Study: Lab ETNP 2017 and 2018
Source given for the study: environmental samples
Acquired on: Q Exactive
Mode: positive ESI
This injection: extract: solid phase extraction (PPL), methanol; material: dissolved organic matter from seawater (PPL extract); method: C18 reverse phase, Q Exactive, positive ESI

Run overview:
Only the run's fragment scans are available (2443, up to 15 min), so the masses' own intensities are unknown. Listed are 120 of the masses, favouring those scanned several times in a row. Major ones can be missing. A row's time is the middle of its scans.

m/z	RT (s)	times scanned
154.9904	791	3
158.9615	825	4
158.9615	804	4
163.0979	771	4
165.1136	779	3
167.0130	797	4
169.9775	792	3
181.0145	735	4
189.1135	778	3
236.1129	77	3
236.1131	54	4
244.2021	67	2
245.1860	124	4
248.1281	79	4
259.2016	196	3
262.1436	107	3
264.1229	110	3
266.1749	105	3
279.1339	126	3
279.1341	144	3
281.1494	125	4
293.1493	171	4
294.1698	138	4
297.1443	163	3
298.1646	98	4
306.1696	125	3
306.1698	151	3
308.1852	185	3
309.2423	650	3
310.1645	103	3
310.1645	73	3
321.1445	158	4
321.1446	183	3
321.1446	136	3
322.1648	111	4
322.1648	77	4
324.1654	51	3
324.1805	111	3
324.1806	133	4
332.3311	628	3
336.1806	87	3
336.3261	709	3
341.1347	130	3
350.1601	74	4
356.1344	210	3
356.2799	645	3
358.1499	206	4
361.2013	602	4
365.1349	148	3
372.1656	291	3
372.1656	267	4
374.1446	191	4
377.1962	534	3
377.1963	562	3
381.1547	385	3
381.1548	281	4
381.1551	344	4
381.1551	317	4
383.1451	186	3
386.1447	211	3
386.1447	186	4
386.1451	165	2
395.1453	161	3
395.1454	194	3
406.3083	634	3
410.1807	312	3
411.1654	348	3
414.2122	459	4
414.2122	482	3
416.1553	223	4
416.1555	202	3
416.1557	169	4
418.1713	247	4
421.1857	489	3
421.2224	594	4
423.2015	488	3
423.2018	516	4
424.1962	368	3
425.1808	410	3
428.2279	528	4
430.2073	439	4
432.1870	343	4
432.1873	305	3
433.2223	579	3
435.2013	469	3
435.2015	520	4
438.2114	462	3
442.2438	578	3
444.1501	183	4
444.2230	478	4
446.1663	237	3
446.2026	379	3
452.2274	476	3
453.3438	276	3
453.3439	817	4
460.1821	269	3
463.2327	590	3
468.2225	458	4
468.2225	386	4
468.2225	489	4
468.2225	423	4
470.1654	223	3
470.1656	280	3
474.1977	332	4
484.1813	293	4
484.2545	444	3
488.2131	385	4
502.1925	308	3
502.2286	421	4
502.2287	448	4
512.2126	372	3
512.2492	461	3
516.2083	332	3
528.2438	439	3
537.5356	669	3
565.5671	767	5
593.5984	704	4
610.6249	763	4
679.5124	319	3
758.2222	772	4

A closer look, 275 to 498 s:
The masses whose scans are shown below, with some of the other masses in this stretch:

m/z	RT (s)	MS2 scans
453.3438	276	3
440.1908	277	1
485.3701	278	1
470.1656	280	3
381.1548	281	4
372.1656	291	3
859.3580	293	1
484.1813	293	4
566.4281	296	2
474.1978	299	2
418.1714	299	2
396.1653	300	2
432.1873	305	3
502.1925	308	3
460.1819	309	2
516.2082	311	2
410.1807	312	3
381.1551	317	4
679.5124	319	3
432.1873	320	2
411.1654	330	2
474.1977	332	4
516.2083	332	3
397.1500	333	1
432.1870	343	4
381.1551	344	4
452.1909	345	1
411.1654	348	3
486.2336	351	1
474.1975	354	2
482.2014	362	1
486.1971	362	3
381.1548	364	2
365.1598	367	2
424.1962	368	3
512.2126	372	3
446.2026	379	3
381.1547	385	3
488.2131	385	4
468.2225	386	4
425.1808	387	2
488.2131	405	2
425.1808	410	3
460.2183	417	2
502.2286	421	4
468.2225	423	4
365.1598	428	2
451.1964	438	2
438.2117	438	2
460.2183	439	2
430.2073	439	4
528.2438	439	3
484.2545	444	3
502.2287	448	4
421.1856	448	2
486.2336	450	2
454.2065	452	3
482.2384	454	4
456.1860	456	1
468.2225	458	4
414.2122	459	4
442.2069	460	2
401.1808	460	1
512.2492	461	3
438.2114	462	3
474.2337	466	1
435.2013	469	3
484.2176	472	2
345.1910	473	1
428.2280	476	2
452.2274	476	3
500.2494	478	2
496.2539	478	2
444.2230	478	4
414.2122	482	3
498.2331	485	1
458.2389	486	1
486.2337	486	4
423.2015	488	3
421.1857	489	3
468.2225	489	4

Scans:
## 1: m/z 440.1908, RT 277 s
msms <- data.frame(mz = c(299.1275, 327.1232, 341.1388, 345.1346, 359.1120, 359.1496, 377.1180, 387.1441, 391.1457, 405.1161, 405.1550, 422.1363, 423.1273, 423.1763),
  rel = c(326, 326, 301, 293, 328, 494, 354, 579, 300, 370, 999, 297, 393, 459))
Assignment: C21H30NO9+; most likely C21H26O9 as [M+NH4]+. No structure assigned. (p = 0.91).
Annotated peaks: 299.1275 C18H19O4+ | 327.1232 C19H19O5+ | 341.1388 C20H21O5+ | 345.1346 C19H21O6+ | 359.1120 C19H19O7+ | 359.1496 C20H23O6+ | 387.1441 C21H23O7+ (2 H2O + NH3 lost) | 405.1550 C21H25O8+ (H2O + NH3 lost)

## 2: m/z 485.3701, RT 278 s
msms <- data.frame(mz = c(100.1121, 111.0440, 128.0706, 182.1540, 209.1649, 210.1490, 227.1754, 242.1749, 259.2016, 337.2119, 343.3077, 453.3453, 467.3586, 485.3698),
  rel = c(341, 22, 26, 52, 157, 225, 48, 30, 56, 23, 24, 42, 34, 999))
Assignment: C25H49N4O5+; most likely C25H48N4O5 as [M+H]+. No structure assigned. (p = 0.98).
Annotated peaks: 100.1121 C6H14N+ | 111.0440 C6H7O2+ | 128.0706 C6H10NO2+ | 182.1540 C11H20NO+ | 209.1649 C12H21N2O+ | 210.1490 C12H20NO2+ | 227.1754 C12H23N2O2+ | 242.1749 C13H24NO3+ | 259.2016 C13H27N2O3+ | 343.3077 C18H39N4O2+ (C7H10O3 lost) | 453.3453 C24H45N4O4+ (CH4O lost) | 467.3586 C25H47N4O4+ (H2O lost) | 485.3698 precursor

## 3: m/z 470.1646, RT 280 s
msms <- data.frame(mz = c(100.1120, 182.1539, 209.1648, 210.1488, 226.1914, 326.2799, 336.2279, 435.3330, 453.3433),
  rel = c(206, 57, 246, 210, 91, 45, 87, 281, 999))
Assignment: Best ion formula, uncertain: C21H28NO11+. A better scan would help confirm this. Some main peaks are unassigned, so the spectrum may be mixed.

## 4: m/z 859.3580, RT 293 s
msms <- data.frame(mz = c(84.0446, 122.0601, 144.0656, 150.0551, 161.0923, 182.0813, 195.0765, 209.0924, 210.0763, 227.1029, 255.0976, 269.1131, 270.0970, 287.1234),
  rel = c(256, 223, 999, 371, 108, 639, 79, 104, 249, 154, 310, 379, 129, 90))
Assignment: Best ion formula, uncertain: C36H55N6O18+. (p = 0.65).
Annotated peaks: 84.0446 C4H6NO+ | 122.0601 C7H8NO+ | 144.0656 C6H10NO3+ | 150.0551 C8H8NO2+ | 161.0923 C6H13N2O3+ | 182.0813 C9H12NO3+ | 195.0765 C9H11N2O3+ | 209.0924 C10H13N2O3+ | 210.0763 C10H12NO4+ | 227.1029 C10H15N2O4+ | 255.0976 C11H15N2O5+ | 269.1131 C12H17N2O5+ | 270.0970 C12H16NO6+ | 287.1234 C12H19N2O6+

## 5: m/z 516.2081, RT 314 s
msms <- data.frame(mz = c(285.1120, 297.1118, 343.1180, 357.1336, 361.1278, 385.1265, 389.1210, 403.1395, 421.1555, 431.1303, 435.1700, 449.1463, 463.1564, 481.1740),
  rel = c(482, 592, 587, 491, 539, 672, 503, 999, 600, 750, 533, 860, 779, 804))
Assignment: C23H34NO12+; most likely C23H30O12 as [M+NH4]+. No structure assigned.

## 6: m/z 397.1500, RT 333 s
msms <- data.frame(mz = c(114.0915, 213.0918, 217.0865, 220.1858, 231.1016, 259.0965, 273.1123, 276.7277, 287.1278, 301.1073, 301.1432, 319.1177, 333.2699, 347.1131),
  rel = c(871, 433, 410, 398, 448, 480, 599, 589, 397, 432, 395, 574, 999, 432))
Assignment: C19H25O9+; most likely C19H24O9 as [M+H]+. No structure assigned. A better scan would help confirm this. (p = 0.90).
Annotated peaks: 213.0918 C14H13O2+ (C5H12O7 lost) | 217.0865 C13H13O3+ (C6H12O6 lost) | 231.1016 C14H15O3+ (C5H10O6 lost) | 259.0965 C15H15O4+ (C4H10O5 lost) | 273.1123 C16H17O4+ (C3H8O5 lost) | 287.1278 C17H19O4+ (C2H6O5 lost) | 301.1073 C17H17O5+ | 301.1432 C18H21O4+ (CH4O5 lost) | 319.1177 C17H19O6+ (C2H6O3 lost) | 347.1131 C18H19O7+

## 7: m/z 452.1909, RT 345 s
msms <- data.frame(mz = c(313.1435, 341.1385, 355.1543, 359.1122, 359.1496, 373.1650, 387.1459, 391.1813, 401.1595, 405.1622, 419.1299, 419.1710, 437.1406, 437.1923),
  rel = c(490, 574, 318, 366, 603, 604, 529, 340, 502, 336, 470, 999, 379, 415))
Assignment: Likely metal adduct ion. (p = 0.72)

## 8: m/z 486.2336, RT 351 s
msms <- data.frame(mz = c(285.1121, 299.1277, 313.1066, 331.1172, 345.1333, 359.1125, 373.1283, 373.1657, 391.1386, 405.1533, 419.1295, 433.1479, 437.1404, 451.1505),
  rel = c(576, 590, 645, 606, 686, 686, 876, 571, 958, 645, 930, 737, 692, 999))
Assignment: Reads as calcium adduct ion (CaC18H39N4O7Na+). (p = 0.67)

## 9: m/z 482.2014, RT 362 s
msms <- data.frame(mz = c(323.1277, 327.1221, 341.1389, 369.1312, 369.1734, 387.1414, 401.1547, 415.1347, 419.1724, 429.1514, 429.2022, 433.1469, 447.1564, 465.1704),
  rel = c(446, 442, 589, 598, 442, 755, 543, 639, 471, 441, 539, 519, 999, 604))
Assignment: Composition C23H32NO10+; not identified further.

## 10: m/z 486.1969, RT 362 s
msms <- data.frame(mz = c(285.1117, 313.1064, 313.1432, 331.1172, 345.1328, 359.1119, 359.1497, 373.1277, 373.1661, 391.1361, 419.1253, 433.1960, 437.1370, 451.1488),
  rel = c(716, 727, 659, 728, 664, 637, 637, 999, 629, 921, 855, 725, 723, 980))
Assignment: Composition C22H32NO11+; not identified further.

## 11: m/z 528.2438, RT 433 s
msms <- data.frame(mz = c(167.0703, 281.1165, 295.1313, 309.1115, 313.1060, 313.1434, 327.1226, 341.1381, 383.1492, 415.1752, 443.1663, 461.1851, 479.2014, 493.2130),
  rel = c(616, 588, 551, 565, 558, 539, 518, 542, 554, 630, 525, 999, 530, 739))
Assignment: Best ion formula, uncertain: C25H38NO11+. A better scan would help confirm this.

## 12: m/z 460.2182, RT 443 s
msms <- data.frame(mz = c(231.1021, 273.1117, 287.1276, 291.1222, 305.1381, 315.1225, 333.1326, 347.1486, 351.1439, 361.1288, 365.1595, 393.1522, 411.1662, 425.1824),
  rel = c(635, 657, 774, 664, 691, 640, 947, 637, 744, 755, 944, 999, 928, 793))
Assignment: C21H34NO10+; most likely C21H30O10 as [M+NH4]+. No structure assigned. (p = 0.87).
Annotated peaks: 231.1021 C14H15O3+ | 315.1225 C18H19O5+ | 333.1326 C18H21O6+ | 347.1486 C19H23O6+ | 351.1439 C18H23O7+ | 361.1288 C19H21O7+ | 365.1595 C19H25O7+ | 411.1662 C20H27O9+ | 425.1824 C21H29O9+ (H2O + NH3 lost)

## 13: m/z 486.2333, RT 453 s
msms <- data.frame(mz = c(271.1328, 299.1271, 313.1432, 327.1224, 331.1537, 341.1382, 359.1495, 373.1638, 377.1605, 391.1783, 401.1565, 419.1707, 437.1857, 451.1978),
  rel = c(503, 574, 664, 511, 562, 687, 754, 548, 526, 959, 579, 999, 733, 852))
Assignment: C23H36NO10+; most likely C23H32O10 as [M+NH4]+. No structure assigned.

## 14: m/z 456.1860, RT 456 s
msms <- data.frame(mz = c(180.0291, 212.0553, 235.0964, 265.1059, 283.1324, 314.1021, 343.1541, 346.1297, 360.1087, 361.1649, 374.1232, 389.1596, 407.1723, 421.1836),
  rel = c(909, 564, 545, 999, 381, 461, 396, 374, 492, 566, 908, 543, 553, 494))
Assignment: Best ion formula, uncertain: C21H30NO10+. (p = 0.52).
Annotated peaks: 180.0291 C8H6NO4+ | 212.0553 C9H10NO5+ | 235.0964 C13H15O4+ | 283.1324 C18H19O3+ | 343.1541 C20H23O5+ | 346.1297 C18H20NO6+ | 360.1087 C18H18NO7+ | 361.1649 C20H25O6+ (CH5NO4 lost) | 374.1232 C19H20NO7+

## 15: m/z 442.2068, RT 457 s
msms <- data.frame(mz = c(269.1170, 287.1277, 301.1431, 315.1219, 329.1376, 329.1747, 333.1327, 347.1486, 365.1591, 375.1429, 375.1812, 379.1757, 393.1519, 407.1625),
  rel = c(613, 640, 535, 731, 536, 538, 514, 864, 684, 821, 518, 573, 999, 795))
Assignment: C21H32NO9+; most likely C21H28O9 as [M+NH4]+. No structure assigned. (p = 0.95).
Annotated peaks: 301.1431 C18H21O4+ | 315.1219 C18H19O5+ | 329.1376 C19H21O5+ | 329.1747 C20H25O4+ | 333.1327 C18H21O6+ | 347.1486 C19H23O6+ | 365.1591 C19H25O7+ (C2H7NO2 lost) | 375.1429 C20H23O7+ | 379.1757 C20H27O7+ (CH5NO2 lost)

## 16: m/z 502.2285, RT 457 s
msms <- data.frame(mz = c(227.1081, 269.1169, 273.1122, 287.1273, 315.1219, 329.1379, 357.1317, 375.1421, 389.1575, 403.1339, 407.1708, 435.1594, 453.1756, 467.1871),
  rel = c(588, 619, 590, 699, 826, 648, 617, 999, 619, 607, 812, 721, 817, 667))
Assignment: C23H36NO11+; most likely C23H32O11 as [M+NH4]+. No structure assigned.

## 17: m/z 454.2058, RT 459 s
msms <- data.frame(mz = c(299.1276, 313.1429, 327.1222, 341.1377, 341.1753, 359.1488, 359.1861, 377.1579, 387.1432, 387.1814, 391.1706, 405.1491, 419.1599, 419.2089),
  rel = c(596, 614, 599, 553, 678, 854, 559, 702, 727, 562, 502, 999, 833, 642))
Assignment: C22H32NO9+; most likely C22H28O9 as [M+NH4]+. No structure assigned. (p = 0.95).
Annotated peaks: 313.1429 C19H21O4+ | 327.1222 C19H19O5+ | 341.1377 C20H21O5+ | 341.1753 C21H25O4+ | 359.1488 C20H23O6+ | 359.1861 C21H27O5+ (CH5NO4 lost) | 377.1579 C20H25O7+ (C2H7NO2 lost) | 387.1432 C21H23O7+

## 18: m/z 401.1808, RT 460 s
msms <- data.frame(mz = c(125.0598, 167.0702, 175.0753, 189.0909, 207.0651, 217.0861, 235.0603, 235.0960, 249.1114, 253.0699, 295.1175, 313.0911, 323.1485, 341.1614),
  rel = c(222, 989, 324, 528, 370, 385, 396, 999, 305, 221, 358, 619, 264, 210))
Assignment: C19H29O9+; most likely C19H28O9 as [M+H]+. No structure assigned. (p = 0.90).
Annotated peaks: 125.0598 C7H9O2+ | 167.0702 C9H11O3+ | 175.0753 C11H11O2+ | 189.0909 C12H13O2+ | 207.0651 C11H11O4+ (C8H18O5 lost) | 217.0861 C13H13O3+ | 235.0960 C13H15O4+ (C6H14O5 lost) | 249.1114 C14H17O4+ (C5H12O5 lost) | 253.0699 C12H13O6+ (C7H16O3 lost) | 295.1175 C15H19O6+ (C4H10O3 lost) | 313.0911 C14H17O8+ (C5H12O lost) | 323.1485 C17H23O6+ (C2H6O3 lost)

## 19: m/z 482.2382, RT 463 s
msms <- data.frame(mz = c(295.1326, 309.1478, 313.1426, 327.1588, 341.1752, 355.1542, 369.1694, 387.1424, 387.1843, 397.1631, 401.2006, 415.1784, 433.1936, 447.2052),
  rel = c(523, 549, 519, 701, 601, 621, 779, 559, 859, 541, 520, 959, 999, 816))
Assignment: Composition C24H36NO9+; not identified further. A better scan would help confirm this.

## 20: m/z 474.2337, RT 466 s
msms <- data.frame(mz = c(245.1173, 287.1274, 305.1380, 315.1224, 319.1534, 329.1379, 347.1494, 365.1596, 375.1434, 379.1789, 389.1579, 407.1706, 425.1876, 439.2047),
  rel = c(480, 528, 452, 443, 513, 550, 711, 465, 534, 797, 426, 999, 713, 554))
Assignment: Best ion formula, uncertain: C22H36NO10+. (p = 0.69).
Annotated peaks: 245.1173 C15H17O3+ | 329.1379 C19H21O5+ | 347.1494 C19H23O6+ | 365.1596 C19H25O7+ | 375.1434 C20H23O7+ | 389.1579 C21H25O7+ | 407.1706 C21H27O8+

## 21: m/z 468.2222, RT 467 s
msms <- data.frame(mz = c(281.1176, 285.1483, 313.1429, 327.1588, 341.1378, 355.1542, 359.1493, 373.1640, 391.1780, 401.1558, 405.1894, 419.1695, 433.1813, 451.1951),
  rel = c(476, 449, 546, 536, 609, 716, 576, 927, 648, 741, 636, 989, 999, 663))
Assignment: Composition C23H34NO9+; not identified further. (p = 1.00).
Annotated peaks: 285.1483 C18H21O3+ (C5H13NO6 lost) | 327.1588 C20H23O4+ | 341.1378 C20H21O5+ | 355.1542 C21H23O5+ | 359.1493 C20H23O6+ | 373.1640 C21H25O6+ | 405.1894 C22H29O7+ (CH5NO2 lost) | 419.1695 C22H27O8+ | 451.1951 C23H31O9+ (NH3 lost)

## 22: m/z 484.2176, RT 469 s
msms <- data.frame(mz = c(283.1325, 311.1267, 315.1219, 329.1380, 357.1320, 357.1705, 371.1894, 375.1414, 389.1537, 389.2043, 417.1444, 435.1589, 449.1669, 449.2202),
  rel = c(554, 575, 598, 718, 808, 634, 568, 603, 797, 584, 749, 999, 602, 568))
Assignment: Composition C23H34NO10+; not identified further. A better scan would help confirm this. (p = 0.97).
Annotated peaks: 357.1320 C20H21O6+ | 357.1705 C21H25O5+ | 389.2043 C18H31NO8+•

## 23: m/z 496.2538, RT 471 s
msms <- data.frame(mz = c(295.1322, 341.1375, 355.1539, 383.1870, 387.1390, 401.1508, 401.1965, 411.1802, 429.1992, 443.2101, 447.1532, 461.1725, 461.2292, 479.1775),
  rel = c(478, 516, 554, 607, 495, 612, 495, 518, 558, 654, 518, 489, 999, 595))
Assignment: Best ion formula, uncertain: C25H38NO9+. Some main peaks are unassigned, so the spectrum may be mixed.

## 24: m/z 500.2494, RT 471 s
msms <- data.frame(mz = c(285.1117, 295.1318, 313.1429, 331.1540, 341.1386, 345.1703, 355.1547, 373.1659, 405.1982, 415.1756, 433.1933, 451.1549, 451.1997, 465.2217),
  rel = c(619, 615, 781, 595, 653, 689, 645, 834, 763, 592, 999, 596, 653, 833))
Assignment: Best ion formula, uncertain: C24H38NO10+.

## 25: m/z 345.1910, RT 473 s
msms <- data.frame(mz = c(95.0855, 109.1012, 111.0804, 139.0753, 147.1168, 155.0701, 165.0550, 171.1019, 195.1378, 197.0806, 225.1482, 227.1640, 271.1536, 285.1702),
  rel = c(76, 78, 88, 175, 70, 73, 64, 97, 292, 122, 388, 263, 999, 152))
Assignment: C17H29O7+; most likely C17H28O7 as [M+H]+. No structure assigned. (p = 0.85).
Annotated peaks: 95.0855 C7H11+ | 109.1012 C8H13+ | 111.0804 C7H11O+ | 139.0753 C8H11O2+ | 147.1168 C11H15+ (C6H14O7 lost) | 155.0701 C8H11O3+ (C9H18O4 lost) | 165.0550 C9H9O3+ | 171.1019 C9H15O3+ (C8H14O4 lost) | 195.1378 C12H19O2+ (C5H10O5 lost) | 197.0806 C10H13O4+ (C7H16O3 lost) | 225.1482 C13H21O3+ (C4H8O4 lost) | 227.1640 C13H23O3+ (C4H6O4 lost) | 271.1536 C14H23O5+ (C3H6O2 lost) | 285.1702 C15H25O5+ (C2H4O2 lost)

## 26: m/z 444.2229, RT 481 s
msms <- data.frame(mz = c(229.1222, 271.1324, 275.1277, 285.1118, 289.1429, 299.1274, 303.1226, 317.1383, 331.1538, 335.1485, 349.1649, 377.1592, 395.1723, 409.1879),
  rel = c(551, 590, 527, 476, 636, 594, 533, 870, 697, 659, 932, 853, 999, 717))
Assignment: Composition C21H34NO9+; not identified further. (p = 0.99).
Annotated peaks: 229.1222 C15H17O2+ | 299.1274 C18H19O4+ | 317.1383 C18H21O5+ | 331.1538 C19H23O5+ | 335.1485 C18H23O6+ | 349.1649 C19H25O6+ | 377.1592 C20H25O7+

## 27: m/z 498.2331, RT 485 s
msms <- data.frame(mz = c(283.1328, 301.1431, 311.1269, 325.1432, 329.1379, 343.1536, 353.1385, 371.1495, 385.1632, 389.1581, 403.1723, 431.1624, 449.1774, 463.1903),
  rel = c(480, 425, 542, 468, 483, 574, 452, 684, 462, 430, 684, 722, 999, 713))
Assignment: Best ion formula, uncertain: C24H36NO10+. (p = 0.89).
Annotated peaks: 301.1431 C18H21O4+ (C6H15NO6 lost) | 353.1385 C21H21O5+ | 371.1495 C21H23O6+ | 385.1632 C22H25O6+ | 389.1581 C21H25O7+

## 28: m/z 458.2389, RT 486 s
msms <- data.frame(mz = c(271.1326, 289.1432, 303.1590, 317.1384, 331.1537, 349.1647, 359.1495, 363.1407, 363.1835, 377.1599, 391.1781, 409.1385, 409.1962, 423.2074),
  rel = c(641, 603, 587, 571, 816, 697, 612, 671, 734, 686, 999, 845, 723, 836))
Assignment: Reads as calcium adduct ion (CaC17H39N4O6Na+). (p = 0.77)

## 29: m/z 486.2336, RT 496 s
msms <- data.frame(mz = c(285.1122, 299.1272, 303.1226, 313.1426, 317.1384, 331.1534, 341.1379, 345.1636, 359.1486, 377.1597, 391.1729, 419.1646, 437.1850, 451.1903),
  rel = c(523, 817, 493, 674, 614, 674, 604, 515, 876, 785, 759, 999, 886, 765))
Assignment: Composition C23H36NO10+; not identified further.

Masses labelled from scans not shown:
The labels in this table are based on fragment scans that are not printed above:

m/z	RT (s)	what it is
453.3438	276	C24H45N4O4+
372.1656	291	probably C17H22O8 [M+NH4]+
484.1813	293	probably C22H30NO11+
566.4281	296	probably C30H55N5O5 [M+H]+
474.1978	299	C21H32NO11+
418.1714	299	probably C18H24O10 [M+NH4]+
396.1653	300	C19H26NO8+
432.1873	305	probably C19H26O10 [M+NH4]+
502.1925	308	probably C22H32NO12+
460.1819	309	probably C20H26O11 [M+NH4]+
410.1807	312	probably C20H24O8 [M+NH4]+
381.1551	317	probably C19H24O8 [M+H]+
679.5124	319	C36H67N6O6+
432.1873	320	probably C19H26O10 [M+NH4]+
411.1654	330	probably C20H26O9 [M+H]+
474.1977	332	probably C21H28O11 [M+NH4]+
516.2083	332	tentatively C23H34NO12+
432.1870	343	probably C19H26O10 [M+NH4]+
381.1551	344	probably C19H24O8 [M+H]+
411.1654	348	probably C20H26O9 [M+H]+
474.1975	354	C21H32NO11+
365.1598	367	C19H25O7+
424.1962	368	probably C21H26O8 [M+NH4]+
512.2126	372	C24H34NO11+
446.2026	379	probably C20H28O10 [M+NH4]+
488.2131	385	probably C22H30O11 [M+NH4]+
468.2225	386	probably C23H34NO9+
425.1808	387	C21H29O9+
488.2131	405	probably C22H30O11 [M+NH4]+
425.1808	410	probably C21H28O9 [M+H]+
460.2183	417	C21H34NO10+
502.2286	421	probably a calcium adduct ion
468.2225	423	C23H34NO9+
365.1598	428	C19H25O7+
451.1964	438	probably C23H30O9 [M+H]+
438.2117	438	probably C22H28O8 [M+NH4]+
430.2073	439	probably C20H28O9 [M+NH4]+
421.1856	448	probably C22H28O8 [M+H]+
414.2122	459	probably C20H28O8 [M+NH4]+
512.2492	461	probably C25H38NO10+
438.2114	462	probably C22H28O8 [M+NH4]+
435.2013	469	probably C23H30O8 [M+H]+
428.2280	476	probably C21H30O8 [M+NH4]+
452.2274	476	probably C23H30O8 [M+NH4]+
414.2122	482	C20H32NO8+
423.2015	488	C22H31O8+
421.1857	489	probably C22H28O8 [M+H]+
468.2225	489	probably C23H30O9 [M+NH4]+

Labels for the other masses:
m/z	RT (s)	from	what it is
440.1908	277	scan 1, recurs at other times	probably C21H26O9 [M+NH4]+ (perhaps background, or a peak's tail)
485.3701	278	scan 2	probably C25H48N4O5 [M+H]+
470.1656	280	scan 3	tentatively C21H28NO11+ (the spectrum may be mixed)
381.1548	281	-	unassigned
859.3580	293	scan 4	tentatively C36H55N6O18+
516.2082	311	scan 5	probably C23H30O12 [M+NH4]+
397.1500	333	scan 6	probably C19H24O9 [M+H]+
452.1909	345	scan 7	probably a metal adduct ion
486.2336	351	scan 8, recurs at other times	probably a calcium adduct ion (perhaps background, or a peak's tail)
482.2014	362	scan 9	probably C23H32NO10+
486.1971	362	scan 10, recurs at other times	probably C22H32NO11+ (perhaps background, or a peak's tail)
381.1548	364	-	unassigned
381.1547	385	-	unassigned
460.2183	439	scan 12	probably C21H30O10 [M+NH4]+
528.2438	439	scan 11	tentatively C25H38NO11+
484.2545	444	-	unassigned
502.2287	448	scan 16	probably C23H32O11 [M+NH4]+
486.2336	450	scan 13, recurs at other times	probably C23H32O10 [M+NH4]+ (perhaps background, or a peak's tail)
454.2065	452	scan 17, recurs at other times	probably C22H28O9 [M+NH4]+ (perhaps background, or a peak's tail)
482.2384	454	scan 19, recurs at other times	probably C24H36NO9+ (perhaps background, or a peak's tail)
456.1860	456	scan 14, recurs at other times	tentatively C21H30NO10+ (perhaps background, or a peak's tail)
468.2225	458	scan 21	C23H34NO9+
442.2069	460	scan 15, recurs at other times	probably C21H28O9 [M+NH4]+ (perhaps background, or a peak's tail)
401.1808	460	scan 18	probably C19H28O9 [M+H]+
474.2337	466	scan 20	tentatively C22H36NO10+
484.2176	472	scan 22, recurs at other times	probably C23H34NO10+ (perhaps background, or a peak's tail)
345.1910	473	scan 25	probably C17H28O7 [M+H]+
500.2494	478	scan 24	tentatively C24H38NO10+
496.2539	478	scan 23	tentatively C25H38NO9+ (the spectrum may be mixed)
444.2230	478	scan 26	C21H34NO9+
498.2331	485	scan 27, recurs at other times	tentatively C24H36NO10+ (perhaps background, or a peak's tail)
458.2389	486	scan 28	probably a calcium adduct ion
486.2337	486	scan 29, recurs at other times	probably C23H36NO10+ (perhaps background, or a peak's tail)